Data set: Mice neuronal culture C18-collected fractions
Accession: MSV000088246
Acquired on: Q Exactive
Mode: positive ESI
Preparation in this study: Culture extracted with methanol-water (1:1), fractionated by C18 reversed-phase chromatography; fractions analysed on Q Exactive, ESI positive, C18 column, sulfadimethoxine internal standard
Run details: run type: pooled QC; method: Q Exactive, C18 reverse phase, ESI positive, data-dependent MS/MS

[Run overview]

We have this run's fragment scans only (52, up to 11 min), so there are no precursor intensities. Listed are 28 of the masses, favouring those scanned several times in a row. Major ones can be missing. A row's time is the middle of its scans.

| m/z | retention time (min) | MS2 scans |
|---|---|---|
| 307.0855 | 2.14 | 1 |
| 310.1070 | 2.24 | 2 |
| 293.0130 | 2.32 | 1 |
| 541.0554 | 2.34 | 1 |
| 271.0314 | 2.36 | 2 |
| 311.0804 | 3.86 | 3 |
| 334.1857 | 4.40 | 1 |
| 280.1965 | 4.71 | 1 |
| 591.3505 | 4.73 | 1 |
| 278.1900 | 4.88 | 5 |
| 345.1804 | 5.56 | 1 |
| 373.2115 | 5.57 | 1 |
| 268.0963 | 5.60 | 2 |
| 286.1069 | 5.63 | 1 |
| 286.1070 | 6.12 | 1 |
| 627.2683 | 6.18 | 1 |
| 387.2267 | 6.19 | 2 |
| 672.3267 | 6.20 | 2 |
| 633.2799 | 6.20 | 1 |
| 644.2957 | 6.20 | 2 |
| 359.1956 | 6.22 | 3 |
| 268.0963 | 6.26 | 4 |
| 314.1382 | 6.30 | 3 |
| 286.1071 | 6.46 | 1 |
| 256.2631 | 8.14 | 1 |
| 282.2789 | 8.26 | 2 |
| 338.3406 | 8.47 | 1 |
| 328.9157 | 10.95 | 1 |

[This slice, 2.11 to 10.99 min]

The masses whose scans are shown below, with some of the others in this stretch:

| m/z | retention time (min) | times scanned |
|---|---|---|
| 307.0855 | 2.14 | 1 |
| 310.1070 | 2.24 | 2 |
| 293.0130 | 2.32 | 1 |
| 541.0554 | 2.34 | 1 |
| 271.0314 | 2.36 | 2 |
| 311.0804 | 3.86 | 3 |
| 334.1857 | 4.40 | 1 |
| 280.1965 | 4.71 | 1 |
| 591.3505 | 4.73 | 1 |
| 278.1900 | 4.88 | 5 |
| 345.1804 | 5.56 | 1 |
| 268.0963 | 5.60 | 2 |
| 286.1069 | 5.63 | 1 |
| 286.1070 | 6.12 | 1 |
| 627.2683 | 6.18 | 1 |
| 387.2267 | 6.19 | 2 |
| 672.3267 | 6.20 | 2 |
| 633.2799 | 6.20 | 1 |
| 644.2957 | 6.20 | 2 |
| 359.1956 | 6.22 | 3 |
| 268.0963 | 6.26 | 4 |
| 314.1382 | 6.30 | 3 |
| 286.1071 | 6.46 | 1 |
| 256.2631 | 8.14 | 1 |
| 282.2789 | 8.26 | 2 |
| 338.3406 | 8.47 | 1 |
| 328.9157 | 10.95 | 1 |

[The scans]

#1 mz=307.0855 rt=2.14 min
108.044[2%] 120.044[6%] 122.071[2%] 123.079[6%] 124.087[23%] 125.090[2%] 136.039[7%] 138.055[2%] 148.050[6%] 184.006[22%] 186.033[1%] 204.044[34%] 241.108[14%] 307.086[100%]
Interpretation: Likely Cc1cc(C)nc(NS(=O)(=O)c2ccc(NC=O)cc2)n1 (C13H14N4O3S, [M+H]+). Confidence 0.73. Likely class: Benzene and substituted derivatives.
Fragment ions:
108.044 C6H6NO+
120.044 C7H6NO+ (*c1ccc(NC=O)cc1)
122.071 C6H8N3+ (*Nc1nc(C)cc(C)n1)
123.079 C6H9N3+•
124.087 C6H10N3+ (*Nc1nc(C)cc(C)n1)
136.039 C7H6NO2+
138.055 C7H8NO2+
148.050 C7H6N3O+
184.006 C7H6NO3S+ (*S(=O)(=O)c1ccc(NC=O)cc1)
204.044 C6H10N3O3S+
241.108 C13H13N4O+ loss of H2O2S
307.086 C13H15N4O3S+ (precursor)
Candidates for C13H14N4O3S [M+H]+, with the chance of each:
Cc1cc(C)nc(NS(=O)(=O)c2ccc(NC=O)cc2)n1 (73%)
none of these (27%)

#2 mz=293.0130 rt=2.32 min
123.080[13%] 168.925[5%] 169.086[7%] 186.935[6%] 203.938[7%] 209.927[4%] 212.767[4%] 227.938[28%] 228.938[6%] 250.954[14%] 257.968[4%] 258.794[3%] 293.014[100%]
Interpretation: Ion formula C9H10N4NaO2S2+; adduct and structure open. This ion alone may not settle the call.

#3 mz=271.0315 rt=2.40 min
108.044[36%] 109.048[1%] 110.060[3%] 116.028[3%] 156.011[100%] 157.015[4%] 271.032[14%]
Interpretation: sulfamethizole, C9H10N4O2S2, [M+H]+, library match (level 2). SMILES Cc1nnc(NS(=O)(=O)c2ccc(N)cc2)s1. Class: Benzenoids > Benzene and substituted derivatives.
Fragment ions:
108.044 C6H6NO+
116.028 C3H6N3S+
156.011 C6H6NO2S+ (*S(=O)(=O)c1ccc(N)cc1)
271.032 C9H11N4O2S2+ (precursor)

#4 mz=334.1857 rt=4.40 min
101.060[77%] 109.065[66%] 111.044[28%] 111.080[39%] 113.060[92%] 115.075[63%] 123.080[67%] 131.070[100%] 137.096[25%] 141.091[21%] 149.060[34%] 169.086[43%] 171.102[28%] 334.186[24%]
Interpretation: C15H28NO7+; most likely C15H24O7 as [M+NH4]+. No structure assigned. Confidence 0.87.
Fragment ions:
101.060 C5H9O2+
109.065 C7H9O+
111.044 C6H7O2+
111.080 C7H11O+
113.060 C6H9O2+
115.075 C6H11O2+
123.080 C8H11O+
131.070 C6H11O3+
137.096 C9H13O+
141.091 C8H13O2+
149.060 C9H9O2+
169.086 C9H13O3+
171.102 C9H15O3+
334.186 C15H28NO7+ (precursor)

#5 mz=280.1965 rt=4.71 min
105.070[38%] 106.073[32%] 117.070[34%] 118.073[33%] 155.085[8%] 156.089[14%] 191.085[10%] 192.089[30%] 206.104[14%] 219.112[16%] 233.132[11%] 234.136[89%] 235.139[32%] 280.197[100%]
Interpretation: Best ion formula, uncertain: C20H24N+. The selected precursor is its M+2 isotope peak.

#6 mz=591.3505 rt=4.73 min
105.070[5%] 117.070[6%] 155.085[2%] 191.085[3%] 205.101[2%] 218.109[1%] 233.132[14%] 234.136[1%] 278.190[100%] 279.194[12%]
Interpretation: Fragments with one fitting formula: 117.070 C9H9+, 105.070 C8H9+.

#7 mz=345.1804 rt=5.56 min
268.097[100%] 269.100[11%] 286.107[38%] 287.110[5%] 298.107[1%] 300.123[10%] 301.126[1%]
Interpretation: Best ion formula, uncertain: C19H25N2O4+. Confidence 0.77.
Fragment ions:
268.097 C16H14NO3+
286.107 C16H16NO4+ loss of C3H9N
300.123 C17H18NO4+ loss of C2H7N
Candidates for C19H21NO4 [M+NH4]+, with the chance of each:
CCCOC(=O)c1cccc(N2C(=O)C3C4CCC(C4)C3C2=O)c1 (12%)
CC(C)OC(=O)c1cccc(N2C(=O)C3C4CCC(C4)C3C2=O)c1 (8%)
CC(C)OC(=O)c1cc2cc3c4c(c2oc1=O)CCCN4CCC3 (4%)
none of these (76%)

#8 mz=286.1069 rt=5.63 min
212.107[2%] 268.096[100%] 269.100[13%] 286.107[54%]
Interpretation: [M+H]+ of C16H15NO4; a weak lead is Coumarin 343, O=C(O)c1cc2cc3c4c(c2oc1=O)CCCN4CCC3 or something close to it. Confidence 0.53. Likely class: Coumarins and derivatives.
Fragment ions:
268.096 C16H14NO3+ loss of H2O
286.107 C16H16NO4+ (precursor)
Candidates for C16H15NO4 [M+H]+, with the chance of each:
Coumarin 343, O=C(O)c1cc2cc3c4c(c2oc1=O)CCCN4CCC3 (48%)
none of these (52%)

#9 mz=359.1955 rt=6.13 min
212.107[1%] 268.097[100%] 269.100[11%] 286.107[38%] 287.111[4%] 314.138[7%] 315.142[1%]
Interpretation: Best ion formula, uncertain: C20H27N2O4+. Some main peaks are unassigned, so the spectrum may be mixed.

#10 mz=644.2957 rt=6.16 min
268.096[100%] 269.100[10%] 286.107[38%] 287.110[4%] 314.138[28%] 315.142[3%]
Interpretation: [2M+NH4]+ of C18H19NO4; best candidate, uncertain: Coumarin 314, CCOC(=O)c1cc2cc3c4c(c2oc1=O)CCCN4CCC3. This ion alone may not settle the call. Confidence 0.69.
Fragment ions:
268.096 C16H14NO3+
286.107 C16H16NO4+
314.138 C18H20NO4+

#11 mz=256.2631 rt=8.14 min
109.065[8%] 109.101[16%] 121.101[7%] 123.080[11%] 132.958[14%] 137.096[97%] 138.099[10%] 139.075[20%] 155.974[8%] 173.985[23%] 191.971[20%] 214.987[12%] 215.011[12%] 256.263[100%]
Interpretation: Best ion formula, uncertain: C16H34NO+. The call may need more than this one scan.

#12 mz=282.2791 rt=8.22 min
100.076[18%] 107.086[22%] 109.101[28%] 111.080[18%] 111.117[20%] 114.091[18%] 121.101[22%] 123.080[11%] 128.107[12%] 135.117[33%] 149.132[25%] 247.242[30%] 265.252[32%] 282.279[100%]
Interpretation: A weak lead: FA 18:1 amide, C18H35NO, [M+H]+. Confidence 0.51.
Fragment ions:
100.076 C5H10NO+
107.086 C8H11+
109.101 C8H13+
111.080 C7H11O+
111.117 C8H15+
114.091 C6H12NO+
121.101 C9H13+
123.080 C8H11O+
128.107 C7H14NO+
135.117 C10H15+
149.132 C11H17+
247.242 C18H31+ loss of H2O + NH3
265.252 C18H33O+ loss of NH3
282.279 C18H36NO+ (precursor)

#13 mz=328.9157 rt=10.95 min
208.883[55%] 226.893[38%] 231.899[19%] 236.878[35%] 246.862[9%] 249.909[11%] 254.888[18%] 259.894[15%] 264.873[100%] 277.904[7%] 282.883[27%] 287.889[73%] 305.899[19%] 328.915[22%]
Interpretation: Reads as inorganic or metal-containing ion. Confidence 0.80.

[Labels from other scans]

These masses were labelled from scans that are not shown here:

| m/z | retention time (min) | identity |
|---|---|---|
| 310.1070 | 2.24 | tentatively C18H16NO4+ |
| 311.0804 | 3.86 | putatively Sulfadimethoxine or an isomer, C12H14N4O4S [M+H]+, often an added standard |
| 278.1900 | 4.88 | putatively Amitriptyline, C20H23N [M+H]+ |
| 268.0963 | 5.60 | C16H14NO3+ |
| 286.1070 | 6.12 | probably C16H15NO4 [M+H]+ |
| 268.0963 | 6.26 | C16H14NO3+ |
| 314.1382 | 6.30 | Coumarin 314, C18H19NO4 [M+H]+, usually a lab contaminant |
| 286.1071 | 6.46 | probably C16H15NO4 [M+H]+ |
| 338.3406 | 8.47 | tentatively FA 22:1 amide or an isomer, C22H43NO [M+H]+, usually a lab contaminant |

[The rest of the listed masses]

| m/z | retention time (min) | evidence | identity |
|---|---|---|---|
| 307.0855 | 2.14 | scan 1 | likely Cc1cc(C)nc(NS(=O)(=O)c2ccc(NC=O)cc2)n1, C13H14N4O3S [M+H]+ |
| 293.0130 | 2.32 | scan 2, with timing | probably [M+Na]+ of the molecule that gives 271.0314 (putatively sulfamethizole), often an added standard |
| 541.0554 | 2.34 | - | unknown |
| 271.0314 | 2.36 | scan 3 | putatively sulfamethizole, C9H10N4O2S2 [M+H]+, often an added standard |
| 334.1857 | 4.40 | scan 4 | probably C15H24O7 [M+NH4]+ |
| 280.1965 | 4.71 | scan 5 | perhaps an isotope peak of C20H24N+ |
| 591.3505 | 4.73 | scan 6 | unknown |
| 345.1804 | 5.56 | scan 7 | tentatively C19H25N2O4+ |
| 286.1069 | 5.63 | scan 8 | tentatively Coumarin 343 or an isomer, C16H15NO4 [M+H]+, usually a lab contaminant |
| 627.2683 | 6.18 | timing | probably [2M+H]+ of the molecule that gives 644.2957 (tentatively Coumarin 314), usually a lab contaminant |
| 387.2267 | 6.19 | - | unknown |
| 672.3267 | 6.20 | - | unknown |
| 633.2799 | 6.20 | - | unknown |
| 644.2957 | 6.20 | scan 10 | tentatively Coumarin 314, C18H19NO4 [2M+NH4]+, usually a lab contaminant |
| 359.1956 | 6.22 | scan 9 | tentatively C20H27N2O4+ (the spectrum may be mixed) |
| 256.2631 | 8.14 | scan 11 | tentatively C16H34NO+ |
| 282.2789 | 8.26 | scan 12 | tentatively FA 18:1 amide, C18H35NO [M+H]+, usually a lab contaminant |
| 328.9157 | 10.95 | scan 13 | probably an inorganic or metal-containing ion |

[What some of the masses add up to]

- At 2.36 min, 2 masses probably come from one molecule, putatively sulfamethizole (C9H10N4O2S2), often an added standard: 271.0314 [M+H]+ and 293.0130 [M+Na]+.
- At 6.20 min, 2 masses probably come from one molecule, tentatively Coumarin 314 (C18H19NO4), usually a lab contaminant: 644.2957 [2M+NH4]+ and 627.2683 [2M+H]+.